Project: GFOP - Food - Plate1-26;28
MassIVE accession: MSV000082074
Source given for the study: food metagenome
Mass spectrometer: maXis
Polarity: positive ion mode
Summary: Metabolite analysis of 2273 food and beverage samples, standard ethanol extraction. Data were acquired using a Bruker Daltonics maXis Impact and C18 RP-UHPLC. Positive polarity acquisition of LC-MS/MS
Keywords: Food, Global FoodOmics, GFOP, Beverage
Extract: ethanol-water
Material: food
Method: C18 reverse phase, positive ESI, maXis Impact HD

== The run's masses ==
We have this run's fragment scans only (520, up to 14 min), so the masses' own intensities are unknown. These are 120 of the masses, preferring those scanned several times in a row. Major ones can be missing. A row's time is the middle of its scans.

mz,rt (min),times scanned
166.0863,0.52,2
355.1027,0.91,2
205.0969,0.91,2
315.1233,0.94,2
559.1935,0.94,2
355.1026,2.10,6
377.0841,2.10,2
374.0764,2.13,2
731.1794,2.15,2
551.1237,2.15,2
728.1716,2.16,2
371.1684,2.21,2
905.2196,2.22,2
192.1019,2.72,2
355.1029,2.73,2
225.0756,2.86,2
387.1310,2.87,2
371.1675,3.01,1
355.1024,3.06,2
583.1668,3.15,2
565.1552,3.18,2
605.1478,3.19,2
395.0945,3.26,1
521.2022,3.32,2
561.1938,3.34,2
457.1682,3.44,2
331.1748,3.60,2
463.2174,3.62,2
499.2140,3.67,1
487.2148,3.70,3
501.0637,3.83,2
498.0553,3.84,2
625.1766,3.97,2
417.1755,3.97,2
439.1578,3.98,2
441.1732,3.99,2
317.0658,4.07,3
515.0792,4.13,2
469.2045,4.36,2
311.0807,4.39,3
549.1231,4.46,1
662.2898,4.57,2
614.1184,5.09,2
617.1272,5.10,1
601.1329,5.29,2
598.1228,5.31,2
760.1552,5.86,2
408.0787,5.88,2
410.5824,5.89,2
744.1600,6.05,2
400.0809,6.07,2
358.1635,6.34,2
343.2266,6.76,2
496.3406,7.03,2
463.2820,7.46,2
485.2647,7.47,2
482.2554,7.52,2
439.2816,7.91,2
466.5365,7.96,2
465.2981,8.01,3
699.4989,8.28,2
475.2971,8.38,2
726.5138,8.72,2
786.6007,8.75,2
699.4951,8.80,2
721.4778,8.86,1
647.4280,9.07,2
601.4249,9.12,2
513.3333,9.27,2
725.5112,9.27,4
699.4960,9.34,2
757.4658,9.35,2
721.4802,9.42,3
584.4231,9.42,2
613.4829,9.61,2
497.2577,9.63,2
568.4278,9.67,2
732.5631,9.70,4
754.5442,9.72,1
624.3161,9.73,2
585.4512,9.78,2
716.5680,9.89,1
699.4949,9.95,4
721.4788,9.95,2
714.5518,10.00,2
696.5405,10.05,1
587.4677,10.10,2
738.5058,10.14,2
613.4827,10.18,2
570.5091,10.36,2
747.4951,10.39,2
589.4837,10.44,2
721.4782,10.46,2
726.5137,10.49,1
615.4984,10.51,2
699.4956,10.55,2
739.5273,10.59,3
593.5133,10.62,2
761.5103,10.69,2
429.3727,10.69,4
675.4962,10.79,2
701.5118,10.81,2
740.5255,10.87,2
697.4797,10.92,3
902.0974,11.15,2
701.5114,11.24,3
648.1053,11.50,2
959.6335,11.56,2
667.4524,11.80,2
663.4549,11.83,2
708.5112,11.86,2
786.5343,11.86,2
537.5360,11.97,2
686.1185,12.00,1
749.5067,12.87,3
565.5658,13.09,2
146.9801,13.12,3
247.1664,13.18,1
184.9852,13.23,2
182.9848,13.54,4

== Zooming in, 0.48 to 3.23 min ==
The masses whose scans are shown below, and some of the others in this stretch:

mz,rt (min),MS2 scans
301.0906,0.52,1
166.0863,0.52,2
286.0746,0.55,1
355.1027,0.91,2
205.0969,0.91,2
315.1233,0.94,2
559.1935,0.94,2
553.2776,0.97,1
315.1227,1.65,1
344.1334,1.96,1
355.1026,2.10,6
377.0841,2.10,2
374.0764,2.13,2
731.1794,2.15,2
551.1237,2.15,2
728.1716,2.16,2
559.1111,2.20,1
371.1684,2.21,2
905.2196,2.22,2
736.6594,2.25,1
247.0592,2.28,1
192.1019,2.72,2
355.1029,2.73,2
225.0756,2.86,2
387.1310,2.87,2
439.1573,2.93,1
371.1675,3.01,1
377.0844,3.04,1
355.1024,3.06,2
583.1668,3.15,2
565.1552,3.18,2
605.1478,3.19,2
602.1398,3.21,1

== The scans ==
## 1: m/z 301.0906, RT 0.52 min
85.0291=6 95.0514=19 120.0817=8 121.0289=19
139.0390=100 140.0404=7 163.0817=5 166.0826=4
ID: Likely formula C13H16O8 ([M+H]+, ion C13H17O8+). (p = 0.97).
Peak formulas, by exact mass: 85.0291: C4H5O2+; 121.0289: C7H5O2+; 139.0390: C7H7O3+
Chance of each structure for C13H16O8 [M+H]+: Benzoic acid + 1O, O-Hex, O=C(O)c1ccc(OC2OC(CO)C(O)C(O)C2O)cc1 (0.10); 1-(4-Hydroxybenzoyl)glucose, O=C(OC1OC(CO)C(O)C(O)C1O)c1ccc(O)cc1 (0.09); something else (0.81)

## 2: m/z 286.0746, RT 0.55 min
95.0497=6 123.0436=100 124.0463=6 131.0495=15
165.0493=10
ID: Composition C12H16NO5S+; not identified further. (p = 0.93).
Peak formulas, by exact mass: 95.0497: C6H7O+; 123.0436: C7H7O2+; 131.0495: C9H7O+

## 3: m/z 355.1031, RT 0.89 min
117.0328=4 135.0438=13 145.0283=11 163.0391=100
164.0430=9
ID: C16H18O9, seen as [M+H]+. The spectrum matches Chlorogenic Acid, O=C(C=Cc1ccc(O)c(O)c1)OC1CC(O)(C(=O)O)CC(O)C1O (MSI level 2). Ambiguous: Cryptochlorogenic acid (O=C(C=Cc1ccc(O)c(O)c1)OC1C(O)CC(O)(C(=O)O)CC1O) fits too.
Peak formulas, by exact mass: 117.0328: C8H5O+; 135.0438: C8H7O2+; 145.0283: C9H5O2+; 163.0391: C9H7O3+

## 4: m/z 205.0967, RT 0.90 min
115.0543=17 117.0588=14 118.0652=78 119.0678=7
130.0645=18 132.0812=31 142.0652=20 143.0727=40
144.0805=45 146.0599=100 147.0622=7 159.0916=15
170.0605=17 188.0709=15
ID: Tryptophan, C11H12N2O2, [M+H]+, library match (level 2). SMILES NC(Cc1c[nH]c2ccccc12)C(=O)O.
Peak formulas, by exact mass: 115.0543: C9H7+; 118.0652: C8H8N+ (*c1c[nH]c2ccccc12); 130.0645: C9H8N+ indolylmethyl (quinolinium); 132.0812: C9H10N+ (*Cc1c[nH]c2ccccc12); 142.0652: C10H8N+; 143.0727: C10H9N+•; 144.0805: C10H10N+; 146.0599: C9H8NO+; 159.0916: C10H11N2+ tryptophan immonium; 170.0605: C11H8NO+; 188.0709: C11H10NO2+

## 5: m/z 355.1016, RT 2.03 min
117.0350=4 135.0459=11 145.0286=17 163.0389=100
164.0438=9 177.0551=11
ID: Chlorogenic Acid, C16H18O9, [M+H]+, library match (level 2). SMILES O=C(C=Cc1ccc(O)c(O)c1)OC1CC(O)(C(=O)O)CC(O)C1O The isomer Cryptochlorogenic acid (O=C(C=Cc1ccc(O)c(O)c1)OC1C(O)CC(O)(C(=O)O)CC1O) fits about as well.
Peak formulas, by exact mass: 145.0286: C9H5O2+; 163.0389: C9H7O3+

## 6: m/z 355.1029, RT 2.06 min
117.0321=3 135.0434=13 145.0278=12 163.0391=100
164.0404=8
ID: Level 2: Chlorogenic Acid | C16H18O9 | [M+H]+ | O=C(C=Cc1ccc(O)c(O)c1)OC1CC(O)(C(=O)O)CC(O)C1O Alternative with the same formula: Cryptochlorogenic acid (O=C(C=Cc1ccc(O)c(O)c1)OC1C(O)CC(O)(C(=O)O)CC1O).
Peak formulas, by exact mass: 135.0434: C8H7O2+; 145.0278: C9H5O2+; 163.0391: C9H7O3+

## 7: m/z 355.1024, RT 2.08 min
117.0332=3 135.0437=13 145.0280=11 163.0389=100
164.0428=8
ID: Neutral formula C16H18O9 ([M+H]+); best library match Chlorogenic Acid, SMILES O=C(C=Cc1ccc(O)c(O)c1)OC1CC(O)(C(=O)O)CC(O)C1O. Could also be Cryptochlorogenic acid (O=C(C=Cc1ccc(O)c(O)c1)OC1C(O)CC(O)(C(=O)O)CC1O).
Peak formulas, by exact mass: 117.0332: C8H5O+; 135.0437: C8H7O2+; 145.0280: C9H5O2+; 163.0389: C9H7O3+

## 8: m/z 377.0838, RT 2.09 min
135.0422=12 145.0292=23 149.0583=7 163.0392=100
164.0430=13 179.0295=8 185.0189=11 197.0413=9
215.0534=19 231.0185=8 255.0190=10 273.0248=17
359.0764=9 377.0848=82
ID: Comes out with scan 5, and together they fit one molecule, C16H18O9, as [M+H]+ there and [M+Na]+ here. Chlorogenic Acid, O=C(C=Cc1ccc(O)c(O)c1)OC1CC(O)(C(=O)O)CC(O)C1O or a close isomer (C16H18O9, [M+Na]+). (p = 0.99).
Peak formulas, by exact mass: 135.0422: C6H8NaO2+; 145.0292: C9H5O2+; 149.0583: C7H10NaO2+; 163.0392: C9H7O3+; 197.0413: C7H10NaO5+; 215.0534: C7H12NaO6+; 273.0248: C10H9O9+; 377.0848: precursor
Chance of each structure for C16H18O9 [M+Na]+: Chlorogenic Acid, O=C(C=Cc1ccc(O)c(O)c1)OC1CC(O)(C(=O)O)CC(O)C1O (0.48); Cryptochlorogenic acid, O=C(C=Cc1ccc(O)c(O)c1)OC1C(O)CC(O)(C(=O)O)CC1O (0.13); 1-Caffeoylquinic acid, O=C(C=Cc1ccc(O)c(O)c1)OC1(C(=O)O)CC(O)C(O)C(O)C1 (0.05); something else (0.34)

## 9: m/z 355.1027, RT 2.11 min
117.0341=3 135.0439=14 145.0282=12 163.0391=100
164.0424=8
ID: Neutral formula C16H18O9 ([M+H]+); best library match Chlorogenic Acid, SMILES O=C(C=Cc1ccc(O)c(O)c1)OC1CC(O)(C(=O)O)CC(O)C1O. The isomer Cryptochlorogenic acid (O=C(C=Cc1ccc(O)c(O)c1)OC1C(O)CC(O)(C(=O)O)CC1O) fits about as well.
Peak formulas, by exact mass: 117.0341: C8H5O+; 135.0439: C8H7O2+; 145.0282: C9H5O2+; 163.0391: C9H7O3+

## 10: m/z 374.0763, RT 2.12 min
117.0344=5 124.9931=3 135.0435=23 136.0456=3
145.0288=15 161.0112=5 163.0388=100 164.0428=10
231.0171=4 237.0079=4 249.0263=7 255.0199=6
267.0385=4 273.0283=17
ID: No confident formula. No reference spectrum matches.

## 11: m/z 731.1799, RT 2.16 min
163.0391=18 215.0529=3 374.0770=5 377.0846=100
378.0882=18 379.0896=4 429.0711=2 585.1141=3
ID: Appears at about the same time as scan 5, and the two masses fit one molecule, C16H18O9, as [M+H]+ there and [2M+Na]+ here. So this ion is probably C32H36NaO18+.
Peak formulas, by exact mass: 163.0391: C9H7O3+; 377.0846: C16H18NaO9+

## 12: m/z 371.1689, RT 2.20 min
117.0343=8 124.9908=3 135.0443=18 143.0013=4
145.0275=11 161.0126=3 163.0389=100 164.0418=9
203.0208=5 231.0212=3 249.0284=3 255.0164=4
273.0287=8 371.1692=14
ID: Tentative composition C16H28NaO8+. A better scan would help confirm this. (p = 0.84).
Peak formulas, by exact mass: 117.0343: C8H5O+; 135.0443: C8H7O2+; 145.0275: C9H5O2+; 163.0389: C9H7O3+; 371.1692: precursor

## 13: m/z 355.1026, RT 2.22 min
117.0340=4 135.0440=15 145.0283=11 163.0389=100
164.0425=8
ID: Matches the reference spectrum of Chlorogenic Acid. Formula C16H18O9, ion [M+H]+, structure O=C(C=Cc1ccc(O)c(O)c1)OC1CC(O)(C(=O)O)CC(O)C1O. Could also be Cryptochlorogenic acid (O=C(C=Cc1ccc(O)c(O)c1)OC1C(O)CC(O)(C(=O)O)CC1O).
Peak formulas, by exact mass: 117.0340: C8H5O+; 135.0440: C8H7O2+; 145.0283: C9H5O2+; 163.0389: C9H7O3+

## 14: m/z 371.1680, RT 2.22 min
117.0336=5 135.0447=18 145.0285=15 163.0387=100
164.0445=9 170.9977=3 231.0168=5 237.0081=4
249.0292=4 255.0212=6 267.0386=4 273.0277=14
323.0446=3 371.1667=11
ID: Likely formula C16H28O8 ([M+Na]+, ion C16H28NaO8+). A better scan would help confirm this. (p = 0.74).
Peak formulas, by exact mass: 117.0336: C8H5O+; 135.0447: C8H7O2+; 145.0285: C9H5O2+; 163.0387: C9H7O3+; 371.1667: precursor

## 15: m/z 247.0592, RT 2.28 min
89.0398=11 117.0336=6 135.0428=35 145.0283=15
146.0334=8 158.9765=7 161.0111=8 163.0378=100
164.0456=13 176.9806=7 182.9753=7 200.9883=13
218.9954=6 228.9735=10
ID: Tentative composition C13H11O5+. Possibly formed in the source.

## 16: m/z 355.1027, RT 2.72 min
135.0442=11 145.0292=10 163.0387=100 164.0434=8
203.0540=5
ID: Likely Chlorogenic Acid, O=C(C=Cc1ccc(O)c(O)c1)OC1CC(O)(C(=O)O)CC(O)C1O (C16H18O9, [M+H]+). (p = 0.73). Likely class: Cinnamic acids and derivatives.
Peak formulas, by exact mass: 135.0442: C8H7O2+ (*C=Cc1ccc(O)c(O)c1); 145.0292: C9H5O2+; 163.0387: C9H7O3+ caffeoyl acylium; 203.0540: C8H11O6+
Chance of each structure for C16H18O9 [M+H]+: Chlorogenic Acid, O=C(C=Cc1ccc(O)c(O)c1)OC1CC(O)(C(=O)O)CC(O)C1O (0.73); Cryptochlorogenic acid, O=C(C=Cc1ccc(O)c(O)c1)OC1C(O)CC(O)(C(=O)O)CC1O (0.04); something else (0.23)

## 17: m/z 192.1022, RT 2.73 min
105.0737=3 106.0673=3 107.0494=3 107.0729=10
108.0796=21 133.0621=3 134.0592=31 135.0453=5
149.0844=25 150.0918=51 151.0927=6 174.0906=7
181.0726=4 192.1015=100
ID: Composition C11H14NO2+; not identified further. A better scan would help confirm this. (p = 0.96).
Peak formulas, by exact mass: 107.0494: C7H7O+; 107.0729: C7H9N+•; 134.0592: C8H8NO+; 149.0844: C9H11NO+•; 150.0918: C9H12NO+; 174.0906: C11H12NO+; 192.1015: precursor

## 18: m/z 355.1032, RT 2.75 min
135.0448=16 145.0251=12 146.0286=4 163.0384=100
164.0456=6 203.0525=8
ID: Likely Chlorogenic Acid, O=C(C=Cc1ccc(O)c(O)c1)OC1CC(O)(C(=O)O)CC(O)C1O (C16H18O9, [M+H]+). (p = 0.73). Likely class: Cinnamic acids and derivatives.
Peak formulas, by exact mass: 135.0448: C8H7O2+ (*C=Cc1ccc(O)c(O)c1); 163.0384: C9H7O3+ caffeoyl acylium
Chance of each structure for C16H18O9 [M+H]+: Chlorogenic Acid, O=C(C=Cc1ccc(O)c(O)c1)OC1CC(O)(C(=O)O)CC(O)C1O (0.73); Cryptochlorogenic acid, O=C(C=Cc1ccc(O)c(O)c1)OC1C(O)CC(O)(C(=O)O)CC1O (0.04); something else (0.23)

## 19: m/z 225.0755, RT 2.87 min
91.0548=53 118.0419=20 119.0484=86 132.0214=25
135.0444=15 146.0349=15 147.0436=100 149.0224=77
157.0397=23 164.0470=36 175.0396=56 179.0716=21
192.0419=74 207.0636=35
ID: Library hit: Sinapic acid; C11H12O5; [M+H]+; COc1cc(C=CC(=O)O)cc(OC)c1O.
Peak formulas, by exact mass: 91.0548: C7H7+ benzyl/tropylium; 118.0419: C8H6O+•; 119.0484: C8H7O+; 135.0444: C8H7O2+; 147.0436: C9H7O2+ coumaroyl acylium; 149.0224: C8H5O3+; 164.0470: C9H8O3+•; 175.0396: C10H7O3+; 192.0419: C10H8O4+•

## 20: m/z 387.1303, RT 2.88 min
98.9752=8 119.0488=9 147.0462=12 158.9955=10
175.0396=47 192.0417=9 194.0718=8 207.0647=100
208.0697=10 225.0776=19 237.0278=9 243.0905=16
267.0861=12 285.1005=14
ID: Losses from the precursor: C6H10O5 to 225.0776. Low-mass fragments fit 119.0488 C8H7O+. No confident formula. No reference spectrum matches.

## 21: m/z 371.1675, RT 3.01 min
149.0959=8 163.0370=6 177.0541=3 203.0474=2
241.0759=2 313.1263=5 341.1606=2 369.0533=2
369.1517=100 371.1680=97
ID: Tentative composition C16H28NaO8+. A better scan would help confirm this.

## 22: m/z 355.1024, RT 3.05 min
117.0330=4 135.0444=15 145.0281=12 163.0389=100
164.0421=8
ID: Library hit: Chlorogenic Acid; C16H18O9; [M+H]+; O=C(C=Cc1ccc(O)c(O)c1)OC1CC(O)(C(=O)O)CC(O)C1O. Ambiguous: Cryptochlorogenic acid (O=C(C=Cc1ccc(O)c(O)c1)OC1C(O)CC(O)(C(=O)O)CC1O) fits too.
Peak formulas, by exact mass: 117.0330: C8H5O+; 135.0444: C8H7O2+; 145.0281: C9H5O2+; 163.0389: C9H7O3+

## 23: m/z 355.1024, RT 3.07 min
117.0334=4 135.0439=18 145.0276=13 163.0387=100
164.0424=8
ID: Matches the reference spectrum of Chlorogenic Acid. Formula C16H18O9, ion [M+H]+, structure OC1(C(=O)O)CC(O)C(O)C(OC(=O)C=Cc2ccc(O)c(O)c2)C1. The spectrum does not separate it from Cryptochlorogenic acid (O=C(C=Cc1ccc(O)c(O)c1)OC1C(O)CC(O)(C(=O)O)CC1O).
Peak formulas, by exact mass: 117.0334: C8H5O+; 135.0439: C8H7O2+; 145.0276: C9H5O2+; 163.0387: C9H7O3+

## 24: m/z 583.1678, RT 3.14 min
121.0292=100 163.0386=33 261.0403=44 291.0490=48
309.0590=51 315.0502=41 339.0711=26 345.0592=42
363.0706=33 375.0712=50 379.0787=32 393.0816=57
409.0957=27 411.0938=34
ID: Likely formula C26H30O15 ([M+H]+, ion C26H31O15+). (p = 0.97).
Peak formulas, by exact mass: 121.0292: C7H5O2+; 163.0386: C9H7O3+; 291.0490: C14H11O7+; 315.0502: C16H11O7+; 339.0711: C15H15O9+; 363.0706: C17H15O9+; 375.0712: C18H15O9+; 393.0816: C18H17O10+
Chance of each structure for C26H30O15 [M+H]+: O=C(CC(=O)c1c(O)c(C2OCC(O)C(O)C2O)c(O)c(C2OC(CO)C(O)C(O)C2O)c1O)c1ccc(O)cc1 (0.12); something else (0.88)

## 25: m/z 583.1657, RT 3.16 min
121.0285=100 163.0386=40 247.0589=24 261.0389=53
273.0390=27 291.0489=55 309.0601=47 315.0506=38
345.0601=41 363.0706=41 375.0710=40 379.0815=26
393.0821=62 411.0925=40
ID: Likely formula C26H30O15 ([M+H]+, ion C26H31O15+). (p = 0.98).
Peak formulas, by exact mass: 121.0285: C7H5O2+; 163.0386: C9H7O3+; 261.0389: C13H9O6+; 273.0390: C14H9O6+; 309.0601: C14H13O8+; 315.0506: C16H11O7+; 345.0601: C17H13O8+; 363.0706: C17H15O9+; 375.0710: C18H15O9+; 393.0821: C18H17O10+; 411.0925: C18H19O11+
Chance of each structure for C26H30O15 [M+H]+: O=C(CC(=O)c1c(O)c(C2OCC(O)C(O)C2O)c(O)c(C2OC(CO)C(O)C(O)C2O)c1O)c1ccc(O)cc1 (0.12); something else (0.88)

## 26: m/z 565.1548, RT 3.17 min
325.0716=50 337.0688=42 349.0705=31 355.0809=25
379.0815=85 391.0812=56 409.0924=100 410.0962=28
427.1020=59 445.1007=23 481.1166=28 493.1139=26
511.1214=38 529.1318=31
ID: Composition C26H29O14+; not identified further.

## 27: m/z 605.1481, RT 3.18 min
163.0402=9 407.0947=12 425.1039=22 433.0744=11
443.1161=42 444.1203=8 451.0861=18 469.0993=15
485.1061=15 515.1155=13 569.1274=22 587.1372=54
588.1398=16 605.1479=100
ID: Elutes with scan 24, and together they fit one molecule, C26H30O15, as [M+H]+ there and [M+Na]+ here. That would make the ion C26H30NaO15+.
Peak formulas, by exact mass: 407.0947: C17H20NaO10+; 433.0744: C18H18NaO11+; 443.1161: C17H24NaO12+; 515.1155: C23H24NaO12+; 587.1372: C26H28NaO14+; 605.1479: precursor
Chance of each structure for C26H30O15 [M+Na]+: O=C(CC(=O)c1c(O)c(C2OCC(O)C(O)C2O)c(O)c(C2OC(CO)C(O)C(O)C2O)c1O)c1ccc(O)cc1 (0.37); something else (0.63)

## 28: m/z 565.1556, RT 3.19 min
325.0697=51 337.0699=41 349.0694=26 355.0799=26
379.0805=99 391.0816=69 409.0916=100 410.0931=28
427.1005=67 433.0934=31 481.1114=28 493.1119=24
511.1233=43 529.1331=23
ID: Composition C26H29O14+; not identified further.

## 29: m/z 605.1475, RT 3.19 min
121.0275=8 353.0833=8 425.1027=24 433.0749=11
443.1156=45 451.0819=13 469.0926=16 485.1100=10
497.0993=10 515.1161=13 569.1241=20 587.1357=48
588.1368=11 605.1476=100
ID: Appears at about the same time as scan 24, and together they fit one molecule, C26H30O15, as [M+H]+ there and [M+Na]+ here. That would make the ion C26H30NaO15+.
Peak formulas, by exact mass: 121.0275: C7H5O2+; 353.0833: C14H18NaO9+; 433.0749: C18H18NaO11+; 443.1156: C17H24NaO12+; 515.1161: C23H24NaO12+; 587.1357: C26H28NaO14+; 605.1476: precursor
Chance of each structure for C26H30O15 [M+Na]+: O=C(CC(=O)c1c(O)c(C2OCC(O)C(O)C2O)c(O)c(C2OC(CO)C(O)C(O)C2O)c1O)c1ccc(O)cc1 (0.37); something else (0.63)

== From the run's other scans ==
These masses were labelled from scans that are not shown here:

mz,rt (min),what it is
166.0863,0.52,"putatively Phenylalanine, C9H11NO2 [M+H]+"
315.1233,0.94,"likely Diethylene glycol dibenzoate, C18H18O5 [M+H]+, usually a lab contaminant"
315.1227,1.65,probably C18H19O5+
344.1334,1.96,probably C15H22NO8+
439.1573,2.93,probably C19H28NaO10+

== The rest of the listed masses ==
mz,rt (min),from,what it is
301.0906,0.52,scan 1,probably C13H16O8 [M+H]+
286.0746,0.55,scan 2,C12H16NO5S+
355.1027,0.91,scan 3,"putatively Chlorogenic Acid or an isomer, C16H18O9 [M+H]+"
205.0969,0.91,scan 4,"putatively Tryptophan, C11H12N2O2 [M+H]+"
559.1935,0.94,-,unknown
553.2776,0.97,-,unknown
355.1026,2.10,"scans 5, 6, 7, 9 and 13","putatively Chlorogenic Acid or an isomer, C16H18O9 [M+H]+"
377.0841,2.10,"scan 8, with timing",probably [M+Na]+ of the molecule that gives 355.1026 (putatively Chlorogenic Acid or an isomer)
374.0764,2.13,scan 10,unknown
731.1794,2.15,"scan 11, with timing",probably [2M+Na]+ of the molecule that gives 355.1026 (putatively Chlorogenic Acid or an isomer)
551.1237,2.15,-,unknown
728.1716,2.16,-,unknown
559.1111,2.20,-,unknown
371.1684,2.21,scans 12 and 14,probably C16H28O8 [M+Na]+
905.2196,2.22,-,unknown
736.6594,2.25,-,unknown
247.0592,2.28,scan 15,tentatively C13H11O5+
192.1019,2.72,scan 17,probably C11H14NO2+
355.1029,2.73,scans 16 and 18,"likely Chlorogenic Acid, C16H18O9 [M+H]+"
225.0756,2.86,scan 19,"putatively Sinapic acid, C11H12O5 [M+H]+"
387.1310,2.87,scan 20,unknown
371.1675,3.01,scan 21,tentatively C16H28NaO8+
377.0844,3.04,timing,probably [M+Na]+ of the molecule that gives 355.1024 (putatively Chlorogenic Acid or an isomer)
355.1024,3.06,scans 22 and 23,"putatively Chlorogenic Acid or an isomer, C16H18O9 [M+H]+"
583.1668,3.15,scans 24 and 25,probably C26H30O15 [M+H]+
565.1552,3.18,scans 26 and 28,probably C26H29O14+
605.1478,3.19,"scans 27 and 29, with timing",probably [M+Na]+ of the molecule that gives 583.1668 (C26H30O15)
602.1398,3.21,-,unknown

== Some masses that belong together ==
- At 2.10 min, 3 masses probably come from one molecule, putatively Chlorogenic Acid or an isomer (C16H18O9): 355.1026 [M+H]+, 377.0841 [M+Na]+ and 731.1794 [2M+Na]+.
- At 3.06 min, 2 masses probably come from one molecule, putatively Chlorogenic Acid or an isomer (C16H18O9): 355.1024 [M+H]+ and 377.0844 [M+Na]+.
- At 3.15 min, 2 masses probably come from one molecule, C26H30O15: 583.1668 [M+H]+ and 605.1478 [M+Na]+.